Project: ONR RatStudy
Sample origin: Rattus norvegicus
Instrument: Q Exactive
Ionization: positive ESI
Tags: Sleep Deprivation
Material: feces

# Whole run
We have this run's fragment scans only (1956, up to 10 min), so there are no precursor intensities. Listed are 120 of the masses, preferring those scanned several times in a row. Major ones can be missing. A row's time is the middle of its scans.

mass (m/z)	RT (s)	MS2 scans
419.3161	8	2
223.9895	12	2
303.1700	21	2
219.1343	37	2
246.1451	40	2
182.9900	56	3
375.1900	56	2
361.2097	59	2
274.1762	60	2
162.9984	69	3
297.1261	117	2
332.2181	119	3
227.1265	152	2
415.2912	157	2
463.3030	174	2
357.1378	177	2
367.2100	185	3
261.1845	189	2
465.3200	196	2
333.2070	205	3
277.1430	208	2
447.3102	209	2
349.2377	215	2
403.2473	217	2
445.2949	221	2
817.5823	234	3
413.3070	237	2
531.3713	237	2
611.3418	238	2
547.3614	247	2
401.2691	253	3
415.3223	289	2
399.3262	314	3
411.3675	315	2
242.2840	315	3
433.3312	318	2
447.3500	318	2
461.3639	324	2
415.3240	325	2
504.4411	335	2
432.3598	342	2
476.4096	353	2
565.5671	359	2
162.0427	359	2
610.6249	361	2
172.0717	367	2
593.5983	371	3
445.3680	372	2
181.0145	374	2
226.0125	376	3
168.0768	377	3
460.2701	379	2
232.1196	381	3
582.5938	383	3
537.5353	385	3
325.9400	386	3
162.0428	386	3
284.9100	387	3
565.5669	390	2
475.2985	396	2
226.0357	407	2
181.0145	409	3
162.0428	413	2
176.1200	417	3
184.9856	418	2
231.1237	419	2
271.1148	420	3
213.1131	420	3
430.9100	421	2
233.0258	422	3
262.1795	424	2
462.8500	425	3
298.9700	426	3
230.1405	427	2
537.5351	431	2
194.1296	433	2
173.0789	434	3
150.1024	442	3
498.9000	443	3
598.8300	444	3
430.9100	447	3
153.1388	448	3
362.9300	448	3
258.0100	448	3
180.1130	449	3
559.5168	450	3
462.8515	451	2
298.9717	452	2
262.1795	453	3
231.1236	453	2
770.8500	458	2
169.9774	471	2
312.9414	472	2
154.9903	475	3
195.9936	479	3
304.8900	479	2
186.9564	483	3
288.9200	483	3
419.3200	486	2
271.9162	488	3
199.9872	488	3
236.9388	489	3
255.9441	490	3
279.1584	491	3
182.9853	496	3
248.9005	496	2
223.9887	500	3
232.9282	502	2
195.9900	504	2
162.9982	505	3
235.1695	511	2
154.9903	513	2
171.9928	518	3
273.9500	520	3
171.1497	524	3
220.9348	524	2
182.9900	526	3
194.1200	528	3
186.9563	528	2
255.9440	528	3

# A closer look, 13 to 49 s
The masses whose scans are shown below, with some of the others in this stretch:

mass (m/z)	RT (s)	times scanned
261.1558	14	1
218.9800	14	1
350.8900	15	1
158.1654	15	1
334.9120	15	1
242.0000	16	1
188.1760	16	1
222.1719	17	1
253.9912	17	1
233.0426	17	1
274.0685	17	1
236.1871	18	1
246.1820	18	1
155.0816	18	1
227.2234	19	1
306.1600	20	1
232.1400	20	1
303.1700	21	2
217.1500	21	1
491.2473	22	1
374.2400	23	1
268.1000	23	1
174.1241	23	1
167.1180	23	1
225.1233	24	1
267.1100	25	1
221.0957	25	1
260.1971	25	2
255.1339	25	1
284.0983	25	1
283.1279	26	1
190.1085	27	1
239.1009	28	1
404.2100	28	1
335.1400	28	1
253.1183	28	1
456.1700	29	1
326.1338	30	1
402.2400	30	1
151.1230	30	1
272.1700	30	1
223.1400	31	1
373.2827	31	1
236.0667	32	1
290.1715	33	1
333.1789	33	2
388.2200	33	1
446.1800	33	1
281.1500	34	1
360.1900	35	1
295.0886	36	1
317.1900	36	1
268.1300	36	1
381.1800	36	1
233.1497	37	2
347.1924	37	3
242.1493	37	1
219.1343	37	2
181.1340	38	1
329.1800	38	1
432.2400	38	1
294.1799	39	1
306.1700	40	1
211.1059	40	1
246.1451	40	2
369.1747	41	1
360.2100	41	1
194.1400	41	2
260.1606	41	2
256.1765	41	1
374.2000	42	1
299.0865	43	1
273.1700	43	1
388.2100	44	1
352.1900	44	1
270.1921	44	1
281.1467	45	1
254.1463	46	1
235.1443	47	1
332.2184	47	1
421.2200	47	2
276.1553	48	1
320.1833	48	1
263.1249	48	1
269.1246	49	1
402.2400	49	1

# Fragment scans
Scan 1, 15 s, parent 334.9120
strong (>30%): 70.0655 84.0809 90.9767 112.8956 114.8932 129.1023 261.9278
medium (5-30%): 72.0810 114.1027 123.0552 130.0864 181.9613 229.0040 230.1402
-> Likely inorganic or metal-containing ion. This scan alone may not settle the call. (p = 0.50)

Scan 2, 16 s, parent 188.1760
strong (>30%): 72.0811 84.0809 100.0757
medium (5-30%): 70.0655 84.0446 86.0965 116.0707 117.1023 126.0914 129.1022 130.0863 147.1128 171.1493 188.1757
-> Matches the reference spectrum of N1-Acetylspermidine. Formula C9H21N3O, ion [M+H]+, structure CC(=O)NCCCNCCCCN. No standard was run, so an isomer is possible.
Fragment ions:
  m/z 188.1757 precursor
  m/z 171.1493 C9H19N2O+ loss of NH3
  m/z 129.1022 C6H13N2O+ from *CNCCCNC(C)=O
  m/z 117.1023 C5H13N2O+ from *NCCCNC(C)=O
  m/z 100.0757 C5H10NO+ from *CCCNC(C)=O
  m/z 86.0965 C5H12N+
  m/z 84.0809 C5H10N+
  m/z 84.0446 C4H6NO+
  m/z 72.0811 C4H10N+ from *CCCCN
  m/z 70.0655 C4H8N+

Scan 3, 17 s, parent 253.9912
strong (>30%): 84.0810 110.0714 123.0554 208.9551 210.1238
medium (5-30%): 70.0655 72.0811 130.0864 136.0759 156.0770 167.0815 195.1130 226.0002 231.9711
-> Unknown.

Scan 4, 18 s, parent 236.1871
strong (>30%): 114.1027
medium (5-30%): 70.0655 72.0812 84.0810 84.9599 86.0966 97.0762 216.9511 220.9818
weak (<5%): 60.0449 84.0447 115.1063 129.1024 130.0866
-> Tentative composition C12H22N5+. (p = 0.55).
Fragment ions:
  m/z 114.1027 C5H12N3+
  m/z 97.0762 C5H9N2+
  m/z 86.0966 C5H12N+
  m/z 84.0810 C5H10N+
  m/z 72.0812 C4H10N+
  m/z 70.0655 C4H8N+

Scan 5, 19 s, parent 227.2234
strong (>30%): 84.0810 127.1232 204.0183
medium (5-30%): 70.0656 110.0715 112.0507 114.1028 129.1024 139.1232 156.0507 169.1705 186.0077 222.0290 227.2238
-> Tentative composition C12H27N4+. The call may need more than this one scan. (p = 0.84).
Ranked candidates for C12H26N4 [M+H]+:
  1,5,9,13-tetrazacyclohexadec-13-ene, C1=NCCCNCCCNCCCNCC1 (0.20)
  2-[4-(1,3-diazinan-2-yl)butyl]-1,3-diazinane, C1CNC(CCCCC2NCCCN2)NC1 (0.04)
  1,4,8,11-tetrazabicyclo[6.6.2]hexadecane, C1CNCCN2CCCNCCN(C1)CC2 (0.04)
  not listed (0.72)
Fragment ions:
  m/z 227.2238 precursor
  m/z 169.1705 C10H21N2+ loss of C2H6N2
  m/z 139.1232 C8H15N2+ loss of C4H12N2
  m/z 127.1232 C7H15N2+
  m/z 114.1028 C5H12N3+
  m/z 110.0715 C5H8N3+
  m/z 84.0810 C5H10N+
  m/z 70.0656 C4H8N+

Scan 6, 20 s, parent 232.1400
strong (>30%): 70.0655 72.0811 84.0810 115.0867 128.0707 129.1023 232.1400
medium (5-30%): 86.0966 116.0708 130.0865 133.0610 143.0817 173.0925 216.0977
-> Comes out with scan 2, and together they fit one molecule, C9H21N3O, as [M+H]+ there and [M+2Na-H]+ here. Without that clue: C8H18N5O3+; most likely C8H17N5O3 as [M+H]+. No structure assigned. (p = 0.85).
Fragment ions:
  m/z 232.1400 precursor
  m/z 173.0925 C7H13N2O3+ loss of CH5N3
  m/z 143.0817 C6H11N2O2+ loss of C2H7N3O
  m/z 133.0610 C4H9N2O3+ loss of C4H9N3
  m/z 130.0865 C6H12NO2+
  m/z 129.1023 C6H13N2O+
  m/z 128.0707 C6H10NO2+
  m/z 116.0708 C5H10NO2+
  m/z 115.0867 C5H11N2O+
  m/z 86.0966 C5H12N+
  m/z 84.0810 C5H10N+
  m/z 72.0811 C4H10N+
  m/z 70.0655 C4H8N+

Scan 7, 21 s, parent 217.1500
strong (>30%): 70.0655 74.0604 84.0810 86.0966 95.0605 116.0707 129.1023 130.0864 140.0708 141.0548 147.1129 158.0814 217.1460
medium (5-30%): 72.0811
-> Low-mass fragments fit 86.0966 C5H12N+, 84.0810 C5H10N+, 72.0811 C4H10N+, 70.0655 C4H8N+.

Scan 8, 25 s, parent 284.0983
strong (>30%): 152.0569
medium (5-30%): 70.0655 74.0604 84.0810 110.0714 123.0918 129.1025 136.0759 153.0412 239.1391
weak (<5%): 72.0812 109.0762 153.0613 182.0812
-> C10H14N5O5+; most likely C10H13N5O5 as [M+H]+. No structure assigned. (p = 1.00).
Ranked candidates for C10H13N5O5 [M+H]+:
  Guanosine, Nc1nc2c(ncn2C2OC(CO)C(O)C2O)c(=O)[nH]1 (0.20)
  Crotonoside, Nc1nc(O)nc2c1ncn2C1OC(CO)C(O)C1O (0.05)
  Nc1nc2c(ncn2CC2OC(O)C(O)C2O)c(=O)[nH]1 (0.03)
  not listed (0.72)
Fragment ions:
  m/z 153.0412 C5H5N4O2+
  m/z 152.0569 C5H6N5O+
  m/z 136.0759 C8H10NO+
  m/z 123.0918 C7H11N2+
  m/z 110.0714 C5H8N3+
  m/z 109.0762 C6H9N2+
  m/z 84.0810 C5H10N+
  m/z 74.0604 C3H8NO+
  m/z 72.0812 C4H10N+
  m/z 70.0655 C4H8N+

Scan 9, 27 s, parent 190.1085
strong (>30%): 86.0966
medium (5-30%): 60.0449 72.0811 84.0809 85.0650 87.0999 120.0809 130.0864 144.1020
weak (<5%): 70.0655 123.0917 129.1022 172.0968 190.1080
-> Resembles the [M+H]+ spectrum of Gly-Ile (CCC(C)C(NC(=O)CN)C(=O)O, m/z 189.1234); the precursor differs by +O -HN. (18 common, 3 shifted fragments) So [M+H]+ of C8H15NO4. Treat the relationship as a lead only.
Fragment ions:
  m/z 190.1080 precursor
  m/z 172.0968 C8H14NO3+ loss of H2O
  m/z 144.1020 C7H14NO2+ loss of CH2O2
  m/z 130.0864 C6H12NO2+ loss of C2H4O2
  m/z 86.0966 C5H12N+
  m/z 85.0650 C5H9O+
  m/z 84.0809 C5H10N+
  m/z 72.0811 C4H10N+
  m/z 70.0655 C4H8N+
  m/z 60.0449 C2H6NO+

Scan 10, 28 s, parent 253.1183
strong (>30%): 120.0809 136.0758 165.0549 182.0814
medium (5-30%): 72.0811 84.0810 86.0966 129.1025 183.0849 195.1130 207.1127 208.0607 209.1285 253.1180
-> C12H17N2O4+; most likely C12H16N2O4 as [M+H]+. No structure assigned. (p = 0.88).
Fragment ions:
  m/z 253.1180 precursor
  m/z 209.1285 C11H17N2O2+ loss of CO2
  m/z 208.0607 C10H10NO4+ loss of C2H7N
  m/z 207.1127 C11H15N2O2+ loss of CH2O2
  m/z 195.1130 C10H15N2O2+ loss of C2H2O2
  m/z 182.0814 C9H12NO3+ loss of C3H5NO
  m/z 165.0549 C9H9O3+ loss of C3H8N2O
  m/z 136.0758 C8H10NO+
  m/z 129.1025 C6H13N2O+
  m/z 120.0809 C8H10N+
  m/z 86.0966 C5H12N+
  m/z 84.0810 C5H10N+
  m/z 72.0811 C4H10N+

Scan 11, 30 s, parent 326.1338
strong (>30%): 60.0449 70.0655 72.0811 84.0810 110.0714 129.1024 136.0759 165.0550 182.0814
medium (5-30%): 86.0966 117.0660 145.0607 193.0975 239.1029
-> C14H20N3O6+; most likely C14H19N3O6 as [M+H]+. No structure assigned. (p = 0.98).
Ranked candidates for C14H19N3O6 [M+H]+:
  Ser-Gly-Tyr, NC(CO)C(=O)NCC(=O)NC(Cc1ccc(O)cc1)C(=O)O (0.48)
  Gly-Ser-Tyr, NCC(=O)NC(CO)C(=O)NC(Cc1ccc(O)cc1)C(=O)O (0.05)
  not listed (0.47)
Fragment ions:
  m/z 239.1029 C11H15N2O4+ loss of C3H5NO2
  m/z 193.0975 C10H13N2O2+
  m/z 182.0814 C9H12NO3+
  m/z 165.0550 C9H9O3+
  m/z 145.0607 C5H9N2O3+
  m/z 136.0759 C8H10NO+
  m/z 129.1024 C6H13N2O+
  m/z 117.0660 C4H9N2O2+
  m/z 110.0714 C5H8N3+
  m/z 86.0966 C5H12N+
  m/z 84.0810 C5H10N+
  m/z 72.0811 C4H10N+
  m/z 70.0655 C4H8N+
  m/z 60.0449 C2H6NO+

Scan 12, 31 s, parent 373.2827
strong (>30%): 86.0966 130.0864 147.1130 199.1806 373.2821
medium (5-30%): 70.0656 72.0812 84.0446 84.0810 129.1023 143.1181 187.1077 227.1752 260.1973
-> C18H36N4O4, seen as [M+H]+. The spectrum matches isoleucylisoleucyllysine, CCC(C)C(N)C(=O)NC(C(=O)NC(CCCCN)C(=O)O)C(C)CC (MSI level 2). Stereochemistry is not determined.
Fragment ions:
  m/z 373.2821 precursor
  m/z 260.1973 C12H26N3O3+
  m/z 227.1752 C12H23N2O2+
  m/z 199.1806 C11H23N2O+
  m/z 147.1130 C6H15N2O2+
  m/z 130.0864 C6H12NO2+
  m/z 129.1023 C6H13N2O+
  m/z 86.0966 C5H12N+
  m/z 84.0810 C5H10N+
  m/z 84.0446 C4H6NO+
  m/z 72.0812 C4H10N+
  m/z 70.0656 C4H8N+

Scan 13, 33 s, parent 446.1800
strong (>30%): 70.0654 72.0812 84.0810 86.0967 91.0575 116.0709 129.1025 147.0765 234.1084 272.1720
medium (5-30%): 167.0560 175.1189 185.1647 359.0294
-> Low-mass fragments fit 116.0709 C5H10NO2+, 86.0967 C5H12N+, 84.0810 C5H10N+, 72.0812 C4H10N+, 70.0654 C4H8N+.

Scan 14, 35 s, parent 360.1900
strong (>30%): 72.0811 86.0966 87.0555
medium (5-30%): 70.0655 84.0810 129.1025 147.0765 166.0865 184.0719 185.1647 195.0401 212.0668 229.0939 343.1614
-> C14H26N5O6+; most likely C14H25N5O6 as [M+H]+. No structure assigned. (p = 0.92).
Ranked candidates for C14H25N5O6 [M+H]+:
  Asn-Asn-Ile, CCC(C)C(NC(=O)C(CC(N)=O)NC(=O)C(N)CC(N)=O)C(=O)O (0.23)
  Asn-Asn-Leu, CC(C)CC(NC(=O)C(CC(N)=O)NC(=O)C(N)CC(N)=O)C(=O)O (0.08)
  not listed (0.69)
Fragment ions:
  m/z 343.1614 C14H23N4O6+ loss of NH3
  m/z 229.0939 C8H13N4O4+
  m/z 212.0668 C8H10N3O4+
  m/z 195.0401 C8H7N2O4+
  m/z 185.1647 C10H21N2O+
  m/z 184.0719 C7H10N3O3+
  m/z 166.0865 C9H12NO2+
  m/z 147.0765 C5H11N2O3+
  m/z 129.1025 C6H13N2O+
  m/z 87.0555 C3H7N2O+
  m/z 86.0966 C5H12N+
  m/z 84.0810 C5H10N+
  m/z 72.0811 C4H10N+
  m/z 70.0655 C4H8N+

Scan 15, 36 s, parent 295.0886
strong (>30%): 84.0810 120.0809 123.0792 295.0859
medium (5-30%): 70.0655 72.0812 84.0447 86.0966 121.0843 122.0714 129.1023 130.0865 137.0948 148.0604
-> Tentative composition C12H15N4O3S+. (p = 0.72).
Ranked candidates for C12H14N4O3S [M+H]+:
  Cc1ncc(Cn2c(C)c(CC(=O)O)sc2=O)c(N)n1 (in silico) (0.13)
  not listed (0.87)
Fragment ions:
  m/z 295.0859 precursor
  m/z 130.0865 C6H12NO2+
  m/z 123.0792 C6H9N3+•
  m/z 122.0714 C6H8N3+
  m/z 120.0809 C8H10N+
  m/z 84.0810 C5H10N+
  m/z 84.0447 C4H6NO+
  m/z 72.0812 C4H10N+
  m/z 70.0655 C4H8N+

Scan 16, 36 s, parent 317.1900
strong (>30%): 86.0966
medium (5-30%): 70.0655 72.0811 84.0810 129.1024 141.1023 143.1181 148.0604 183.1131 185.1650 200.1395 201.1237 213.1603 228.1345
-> Low-mass fragments fit 86.0966 C5H12N+, 84.0810 C5H10N+, 72.0811 C4H10N+, 70.0655 C4H8N+. Candidate ion formulas, none certain: C15H29N2O3S+ 0.29.

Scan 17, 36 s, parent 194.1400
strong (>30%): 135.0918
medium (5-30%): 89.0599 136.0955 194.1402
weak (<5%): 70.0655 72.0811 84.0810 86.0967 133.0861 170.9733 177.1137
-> C9H16N5+; most likely C9H15N5 as [M+H]+. No structure assigned. (p = 0.90).
Fragment ions:
  m/z 194.1402 precursor
  m/z 135.0918 C8H11N2+ loss of CH5N3

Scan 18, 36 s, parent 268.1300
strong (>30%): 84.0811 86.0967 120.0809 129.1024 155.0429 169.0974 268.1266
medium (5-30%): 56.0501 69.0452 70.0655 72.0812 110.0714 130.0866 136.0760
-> Low-mass fragments fit 120.0809 C8H10N+, 86.0967 C5H12N+, 84.0811 C5H10N+, 72.0812 C4H10N+, 70.0655 C4H8N+, 69.0452 C3H5N2+, 56.0501 C3H6N+.

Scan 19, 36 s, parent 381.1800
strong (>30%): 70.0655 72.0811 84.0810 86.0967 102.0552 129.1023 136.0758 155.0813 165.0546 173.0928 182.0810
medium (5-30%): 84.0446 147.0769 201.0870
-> Candidate ion formulas, none certain: C22H25N2O4+ 0.71; C14H29N4O6S+ 0.25. If right, neutral C22H24N2O4, [M+H]+. Assuming C22H25N2O4+: peaks explained: 201.0870 C8H13N2O4+, 182.0810 C9H12NO3+, 173.0928 C7H13N2O3+, 165.0546 C9H9O3+, 155.0813 C7H11N2O2+, 147.0769 C5H11N2O3+, 136.0758 C8H10NO+, 129.1023 C6H13N2O+, 102.0552 C4H8NO2+, 86.0967 C5H12N+, 84.0810 C5H10N+, 84.0446 C4H6NO+, 72.0811 C4H10N+, 70.0655 C4H8N+.

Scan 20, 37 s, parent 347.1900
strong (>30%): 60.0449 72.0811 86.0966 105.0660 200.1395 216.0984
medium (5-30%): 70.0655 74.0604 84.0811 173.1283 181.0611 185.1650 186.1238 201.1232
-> Tentatively Ser-Gln-Ile, CCC(C)C(NC(=O)C(CCC(N)=O)NC(=O)C(N)CO)C(=O)O or a related isomer (C14H26N4O6, [M+H]+). (p = 0.52).
Ranked candidates for C14H26N4O6 [M+H]+:
  Ser-Gln-Ile, CCC(C)C(NC(=O)C(CCC(N)=O)NC(=O)C(N)CO)C(=O)O (0.13)
  Ser-Gln-Leu, CC(C)CC(NC(=O)C(CCC(N)=O)NC(=O)C(N)CO)C(=O)O (0.10)
  not listed (0.77)
Fragment ions:
  m/z 216.0984 C8H14N3O4+
  m/z 201.1232 C9H17N2O3+
  m/z 200.1395 C9H18N3O2+
  m/z 186.1238 C8H16N3O2+
  m/z 185.1650 C10H21N2O+
  m/z 181.0611 C8H9N2O3+
  m/z 173.1283 C8H17N2O2+
  m/z 105.0660 C3H9N2O2+
  m/z 86.0966 C5H12N+
  m/z 84.0811 C5H10N+
  m/z 74.0604 C3H8NO+
  m/z 72.0811 C4H10N+
  m/z 70.0655 C4H8N+
  m/z 60.0449 C2H6NO+

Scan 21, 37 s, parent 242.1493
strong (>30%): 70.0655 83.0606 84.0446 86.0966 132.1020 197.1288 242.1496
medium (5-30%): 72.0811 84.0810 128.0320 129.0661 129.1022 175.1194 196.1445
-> Composition C11H20N3O3+; not identified further. (p = 0.99). Likely class: Carboxylic acids and derivatives.
Fragment ions:
  m/z 242.1496 precursor
  m/z 197.1288 C10H17N2O2+ loss of CH3NO
  m/z 196.1445 C10H18N3O+ loss of CH2O2
  m/z 132.1020 C6H14NO2+
  m/z 129.1022 C6H13N2O+
  m/z 129.0661 C5H9N2O2+
  m/z 86.0966 C5H12N+
  m/z 84.0810 C5H10N+
  m/z 84.0446 C4H6NO+
  m/z 83.0606 C4H7N2+
  m/z 72.0811 C4H10N+
  m/z 70.0655 C4H8N+

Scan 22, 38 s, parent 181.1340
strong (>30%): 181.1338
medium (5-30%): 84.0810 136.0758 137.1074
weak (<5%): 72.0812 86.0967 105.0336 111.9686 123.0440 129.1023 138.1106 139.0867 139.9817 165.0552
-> Tentative composition C10H17N2O+. This scan alone may not settle the call. (p = 0.75).
Fragment ions:
  m/z 181.1338 precursor
  m/z 139.0867 C7H11N2O+ loss of C3H6
  m/z 137.1074 C8H13N2+ loss of C2H4O
  m/z 136.0758 C8H10NO+ loss of C2H7N
  m/z 129.1023 C6H13N2O+ loss of C4H4
  m/z 86.0967 C5H12N+ loss of C5H5NO
  m/z 84.0810 C5H10N+ loss of C5H7NO
  m/z 72.0812 C4H10N+

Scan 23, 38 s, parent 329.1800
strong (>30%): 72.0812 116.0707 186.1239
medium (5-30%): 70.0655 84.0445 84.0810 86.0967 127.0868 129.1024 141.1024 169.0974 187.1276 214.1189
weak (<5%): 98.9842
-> Appears at about the same time as scan 20, and together they fit one molecule, C14H26N4O6, as [M+H]+ there and [M+H-H2O]+ here. From this scan alone: Tentatively Asn-Val-Pro, CC(C)C(NC(=O)C(N)CC(N)=O)C(=O)N1CCCC1C(=O)O or a related isomer (C14H24N4O5, [M+H]+). (p = 0.68). Likely class: Carboxylic acids and derivatives.
Fragment ions:
  m/z 214.1189 C9H16N3O3+
  m/z 186.1239 C8H16N3O2+
  m/z 169.0974 C8H13N2O2+
  m/z 141.1024 C7H13N2O+
  m/z 129.1024 C6H13N2O+
  m/z 127.0868 C6H11N2O+
  m/z 116.0707 C5H10NO2+
  m/z 86.0967 C5H12N+
  m/z 84.0810 C5H10N+
  m/z 84.0445 C4H6NO+
  m/z 72.0812 C4H10N+
  m/z 70.0655 C4H8N+

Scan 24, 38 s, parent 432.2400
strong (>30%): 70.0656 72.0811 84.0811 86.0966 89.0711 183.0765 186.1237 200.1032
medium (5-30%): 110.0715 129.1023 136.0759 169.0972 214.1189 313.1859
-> Low-mass fragments fit 89.0711 C3H9N2O+, 86.0966 C5H12N+, 84.0811 C5H10N+, 72.0811 C4H10N+, 70.0656 C4H8N+.

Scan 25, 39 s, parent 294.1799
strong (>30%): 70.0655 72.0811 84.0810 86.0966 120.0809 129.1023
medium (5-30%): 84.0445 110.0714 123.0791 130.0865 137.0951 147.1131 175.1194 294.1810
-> C15H24N3O3+; most likely C15H23N3O3 as [M+H]+. No structure assigned. (p = 0.73).
Fragment ions:
  m/z 294.1810 precursor
  m/z 147.1131 C6H15N2O2+
  m/z 130.0865 C6H12NO2+
  m/z 129.1023 C6H13N2O+
  m/z 123.0791 C6H9N3+•
  m/z 120.0809 C8H10N+
  m/z 110.0714 C5H8N3+
  m/z 86.0966 C5H12N+
  m/z 84.0810 C5H10N+
  m/z 84.0445 C4H6NO+
  m/z 72.0811 C4H10N+
  m/z 70.0655 C4H8N+

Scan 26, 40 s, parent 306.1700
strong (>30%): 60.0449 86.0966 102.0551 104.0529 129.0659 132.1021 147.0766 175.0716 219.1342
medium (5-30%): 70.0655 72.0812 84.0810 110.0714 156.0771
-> Low-mass fragments fit 102.0551 C4H8NO2+, 86.0966 C5H12N+, 84.0810 C5H10N+, 72.0812 C4H10N+, 70.0655 C4H8N+, 60.0449 C2H6NO+.

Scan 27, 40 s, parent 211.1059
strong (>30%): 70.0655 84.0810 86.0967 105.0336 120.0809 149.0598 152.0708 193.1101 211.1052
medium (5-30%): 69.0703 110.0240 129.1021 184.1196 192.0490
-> Tentative composition C8H16N2NaO3+. (p = 0.51).
Fragment ions:
  m/z 211.1052 precursor
  m/z 152.0708 C8H10NO2+
  m/z 129.1021 C6H13N2O+ loss of C2H3NaO2
  m/z 120.0809 C8H10N+
  m/z 110.0240 C5H4NO2+
  m/z 105.0336 C7H5O+
  m/z 86.0967 C5H12N+
  m/z 84.0810 C5H10N+
  m/z 70.0655 C4H8N+
  m/z 69.0703 C5H9+

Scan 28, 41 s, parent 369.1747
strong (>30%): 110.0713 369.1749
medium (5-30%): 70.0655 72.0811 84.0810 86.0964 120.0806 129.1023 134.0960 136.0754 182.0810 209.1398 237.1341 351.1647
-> Appears at about the same time as scan 20, and together they fit one molecule, C14H26N4O6, as [M+H]+ there and [M+Na]+ here. The ion is then C14H26N4NaO6+.
Fragment ions:
  m/z 369.1749 precursor
  m/z 351.1647 C14H24N4NaO5+ loss of H2O
  m/z 182.0810 C9H12NO3+
  m/z 136.0754 C8H10NO+
  m/z 134.0960 C9H12N+
  m/z 129.1023 C6H13N2O+
  m/z 120.0806 C8H10N+
  m/z 110.0713 C5H8N3+
  m/z 86.0964 C5H12N+
  m/z 84.0810 C5H10N+
  m/z 72.0811 C4H10N+
  m/z 70.0655 C4H8N+

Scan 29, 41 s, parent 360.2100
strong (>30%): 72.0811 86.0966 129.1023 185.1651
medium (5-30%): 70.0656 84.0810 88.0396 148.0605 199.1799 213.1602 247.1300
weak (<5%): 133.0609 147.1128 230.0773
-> C16H30N3O6+; most likely C16H29N3O6 as [M+H]+. No structure assigned. (p = 0.98). Likely class: Polypeptides.
Ranked candidates for C16H29N3O6 [M+H]+:
  Val-Ile-Glu, CCC(C)C(NC(=O)C(N)C(C)C)C(=O)NC(CCC(=O)O)C(=O)O (0.06)
  Leu-Val-Glu, CC(C)CC(N)C(=O)NC(C(=O)NC(CCC(=O)O)C(=O)O)C(C)C (0.04)
  Ile-Val-Glu, CCC(C)C(N)C(=O)NC(C(=O)NC(CCC(=O)O)C(=O)O)C(C)C (0.04)
  not listed (0.86)
Fragment ions:
  m/z 247.1300 C10H19N2O5+
  m/z 230.0773 C8H12N3O5+
  m/z 213.1602 C11H21N2O2+
  m/z 199.1799 C11H23N2O+
  m/z 185.1651 C10H21N2O+
  m/z 148.0605 C5H10NO4+
  m/z 147.1128 C6H15N2O2+
  m/z 133.0609 C4H9N2O3+
  m/z 129.1023 C6H13N2O+
  m/z 88.0396 C3H6NO2+
  m/z 86.0966 C5H12N+
  m/z 84.0810 C5H10N+
  m/z 72.0811 C4H10N+
  m/z 70.0656 C4H8N+

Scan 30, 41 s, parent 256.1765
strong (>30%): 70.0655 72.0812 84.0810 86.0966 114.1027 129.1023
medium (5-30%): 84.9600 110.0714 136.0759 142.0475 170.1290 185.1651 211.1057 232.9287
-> Tentative composition C11H22N5O2+. The call may need more than this one scan. (p = 0.59).
Ranked candidates for C11H21N5O2 [M+H]+:
  NC(N)=NCCCCNC(=O)C1CCCN1C=O (0.18)
  not listed (0.82)
Fragment ions:
  m/z 185.1651 C10H21N2O+ loss of CHN3O
  m/z 170.1290 C8H16N3O+ loss of C3H6N2O
  m/z 142.0475 C4H6N4O2+•
  m/z 136.0759 C8H10NO+
  m/z 129.1023 C6H13N2O+
  m/z 114.1027 C5H12N3+
  m/z 110.0714 C5H8N3+
  m/z 86.0966 C5H12N+
  m/z 84.0810 C5H10N+
  m/z 72.0812 C4H10N+
  m/z 70.0655 C4H8N+

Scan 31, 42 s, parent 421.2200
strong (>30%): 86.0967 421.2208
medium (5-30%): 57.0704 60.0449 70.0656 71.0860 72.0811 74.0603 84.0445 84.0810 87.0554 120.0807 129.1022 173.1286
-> Low-mass fragments fit 120.0807 C8H10N+, 87.0554 C3H7N2O+, 86.0967 C5H12N+, 84.0810 C5H10N+, 84.0445 C4H6NO+, 74.0603 C3H8NO+, 72.0811 C4H10N+, 71.0860 C5H11+, 70.0656 C4H8N+, 60.0449 C2H6NO+, 57.0704 C4H9+. Candidate ion formulas, none certain: C18H33N2O9+ 0.09.

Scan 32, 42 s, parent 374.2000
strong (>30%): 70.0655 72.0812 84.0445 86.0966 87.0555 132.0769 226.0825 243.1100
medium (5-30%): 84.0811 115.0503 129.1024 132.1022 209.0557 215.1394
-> C15H28N5O6+; most likely C15H27N5O6 as [M+H]+. No structure assigned. (p = 0.99).
Ranked candidates for C15H27N5O6 [M+H]+:
  Asn-Gln-Ile, CCC(C)C(NC(=O)C(CCC(N)=O)NC(=O)C(N)CC(N)=O)C(=O)O (0.09)
  Asn-Gln-Leu, CC(C)CC(NC(=O)C(CCC(N)=O)NC(=O)C(N)CC(N)=O)C(=O)O (0.07)
  not listed (0.84)
Fragment ions:
  m/z 243.1100 C9H15N4O4+
  m/z 226.0825 C9H12N3O4+
  m/z 215.1394 C10H19N2O3+
  m/z 132.1022 C6H14NO2+
  m/z 132.0769 C4H10N3O2+
  m/z 129.1024 C6H13N2O+
  m/z 115.0503 C4H7N2O2+
  m/z 87.0555 C3H7N2O+
  m/z 86.0966 C5H12N+
  m/z 84.0811 C5H10N+
  m/z 84.0445 C4H6NO+
  m/z 72.0812 C4H10N+
  m/z 70.0655 C4H8N+

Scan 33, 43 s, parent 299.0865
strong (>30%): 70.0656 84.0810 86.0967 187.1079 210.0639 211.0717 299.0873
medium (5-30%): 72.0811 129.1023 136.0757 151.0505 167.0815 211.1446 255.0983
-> C12H15N2O7+; most likely C12H14N2O7 as [M+H]+. No structure assigned. This scan alone may not settle the call. (p = 0.71).
Ranked candidates for C12H14N2O7 [M+H]+:
  O=C(O)C1=NC(C(=O)O)CC(C=CNC(CO)C(=O)O)=C1 (in silico) (0.16)
  not listed (0.84)
Fragment ions:
  m/z 299.0873 precursor
  m/z 255.0983 C11H15N2O5+ loss of CO2
  m/z 211.0717 C9H11N2O4+ loss of C3H4O3
  m/z 210.0639 C9H10N2O4+•
  m/z 167.0815 C8H11N2O2+
  m/z 151.0505 C7H7N2O2+
  m/z 136.0757 C8H10NO+
  m/z 84.0810 C5H10N+
  m/z 72.0811 C4H10N+
  m/z 70.0656 C4H8N+

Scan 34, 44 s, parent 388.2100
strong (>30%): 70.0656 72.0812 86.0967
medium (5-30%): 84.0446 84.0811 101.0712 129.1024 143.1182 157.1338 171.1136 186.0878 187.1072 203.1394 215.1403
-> Low-mass fragments fit 101.0712 C4H9N2O+, 86.0967 C5H12N+, 84.0811 C5H10N+, 84.0446 C4H6NO+, 72.0812 C4H10N+, 70.0656 C4H8N+.

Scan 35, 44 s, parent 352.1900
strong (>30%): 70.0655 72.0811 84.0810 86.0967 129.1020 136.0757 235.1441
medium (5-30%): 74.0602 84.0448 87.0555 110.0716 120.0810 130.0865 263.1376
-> Low-mass fragments fit 120.0810 C8H10N+, 87.0555 C3H7N2O+, 86.0967 C5H12N+, 84.0810 C5H10N+, 84.0448 C4H6NO+, 74.0602 C3H8NO+, 72.0811 C4H10N+, 70.0655 C4H8N+. Candidate ion formulas, none certain: C14H30N3O5S+ 0.11.

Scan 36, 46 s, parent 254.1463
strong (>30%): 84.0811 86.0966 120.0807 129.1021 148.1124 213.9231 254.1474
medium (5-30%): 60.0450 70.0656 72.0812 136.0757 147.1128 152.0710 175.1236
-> Low-mass fragments fit 86.0966 C5H12N+, 84.0811 C5H10N+, 72.0812 C4H10N+, 70.0656 C4H8N+, 60.0450 C2H6NO+.

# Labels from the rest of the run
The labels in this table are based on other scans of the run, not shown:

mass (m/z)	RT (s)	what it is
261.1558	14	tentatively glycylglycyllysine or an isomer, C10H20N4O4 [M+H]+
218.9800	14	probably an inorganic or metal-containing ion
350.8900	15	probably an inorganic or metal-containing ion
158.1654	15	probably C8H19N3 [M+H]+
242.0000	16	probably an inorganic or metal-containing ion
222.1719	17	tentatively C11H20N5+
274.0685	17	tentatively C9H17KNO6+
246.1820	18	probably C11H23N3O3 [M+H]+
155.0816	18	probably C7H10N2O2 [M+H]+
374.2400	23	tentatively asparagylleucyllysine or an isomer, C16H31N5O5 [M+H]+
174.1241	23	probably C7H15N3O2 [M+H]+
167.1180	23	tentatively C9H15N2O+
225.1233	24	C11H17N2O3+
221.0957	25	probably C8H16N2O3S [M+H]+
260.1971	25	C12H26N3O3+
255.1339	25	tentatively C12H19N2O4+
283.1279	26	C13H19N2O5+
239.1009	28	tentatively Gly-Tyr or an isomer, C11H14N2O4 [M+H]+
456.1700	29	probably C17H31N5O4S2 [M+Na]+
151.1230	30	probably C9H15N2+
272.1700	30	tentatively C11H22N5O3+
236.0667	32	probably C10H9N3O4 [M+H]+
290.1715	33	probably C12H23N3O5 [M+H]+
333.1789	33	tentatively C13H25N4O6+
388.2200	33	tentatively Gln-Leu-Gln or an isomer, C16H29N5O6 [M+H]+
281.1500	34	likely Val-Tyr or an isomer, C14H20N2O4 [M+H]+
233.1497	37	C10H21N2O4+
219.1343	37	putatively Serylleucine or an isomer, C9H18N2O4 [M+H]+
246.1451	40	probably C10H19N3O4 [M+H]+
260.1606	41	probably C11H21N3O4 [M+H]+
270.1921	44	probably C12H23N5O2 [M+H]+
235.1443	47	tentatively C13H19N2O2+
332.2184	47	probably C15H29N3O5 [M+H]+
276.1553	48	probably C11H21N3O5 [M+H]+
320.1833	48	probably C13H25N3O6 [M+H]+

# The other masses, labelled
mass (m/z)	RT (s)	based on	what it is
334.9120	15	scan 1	probably an inorganic or metal-containing ion
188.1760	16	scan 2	putatively N1-Acetylspermidine, C9H21N3O [M+H]+
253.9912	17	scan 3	unknown
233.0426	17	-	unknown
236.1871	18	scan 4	tentatively C12H22N5+
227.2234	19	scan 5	tentatively C12H27N4+
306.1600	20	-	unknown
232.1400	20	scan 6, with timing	probably C8H17N5O3 [M+H]+, though it may just be [M+2Na-H]+ of the molecule that gives 188.1760 (putatively N1-Acetylspermidine)
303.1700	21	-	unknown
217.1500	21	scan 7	unknown
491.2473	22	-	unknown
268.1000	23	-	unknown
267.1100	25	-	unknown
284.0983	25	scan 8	probably C10H13N5O5 [M+H]+
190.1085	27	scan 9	probably C8H15NO4 [M+H]+
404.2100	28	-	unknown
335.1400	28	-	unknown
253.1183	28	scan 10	probably C12H16N2O4 [M+H]+
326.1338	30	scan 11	probably C14H19N3O6 [M+H]+
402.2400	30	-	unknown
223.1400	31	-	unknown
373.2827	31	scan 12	putatively isoleucylisoleucyllysine or an isomer, C18H36N4O4 [M+H]+
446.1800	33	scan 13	unknown
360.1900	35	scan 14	probably C14H25N5O6 [M+H]+
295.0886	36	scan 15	tentatively C12H15N4O3S+
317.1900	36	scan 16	unknown
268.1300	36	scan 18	unknown
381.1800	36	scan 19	unknown
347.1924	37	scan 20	tentatively Ser-Gln-Ile or an isomer, C14H26N4O6 [M+H]+
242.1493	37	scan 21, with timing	probably [M+H-H2O]+ of the molecule that gives 260.1606 (C11H21N3O4)
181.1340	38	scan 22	tentatively C10H17N2O+
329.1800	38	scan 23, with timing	tentatively Asn-Val-Pro or an isomer, C14H24N4O5 [M+H]+, though it may just be [M+H-H2O]+ of the molecule that gives 347.1924 (tentatively Ser-Gln-Ile or an isomer)
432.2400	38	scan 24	unknown
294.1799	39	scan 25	probably C15H23N3O3 [M+H]+
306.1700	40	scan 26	unknown
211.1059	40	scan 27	tentatively C8H16N2NaO3+
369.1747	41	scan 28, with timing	probably [M+Na]+ of the molecule that gives 347.1924 (tentatively Ser-Gln-Ile or an isomer)
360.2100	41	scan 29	probably C16H29N3O6 [M+H]+
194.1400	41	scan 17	probably C9H15N5 [M+H]+
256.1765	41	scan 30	tentatively C11H22N5O2+
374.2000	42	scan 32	probably C15H27N5O6 [M+H]+
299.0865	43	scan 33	probably C12H14N2O7 [M+H]+
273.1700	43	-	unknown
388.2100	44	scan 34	unknown
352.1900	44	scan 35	unknown
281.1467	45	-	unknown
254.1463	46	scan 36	unknown
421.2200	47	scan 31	unknown
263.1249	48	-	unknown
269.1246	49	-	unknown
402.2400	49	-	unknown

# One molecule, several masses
- At 37 s, 2 masses probably come from one molecule, tentatively Ser-Gln-Ile or an isomer (C14H26N4O6): 347.1924 [M+H]+ and 369.1747 [M+Na]+.
- At 41 s, 2 masses probably come from one molecule, C11H21N3O4: 260.1606 [M+H]+ and 242.1493 [M+H-H2O]+.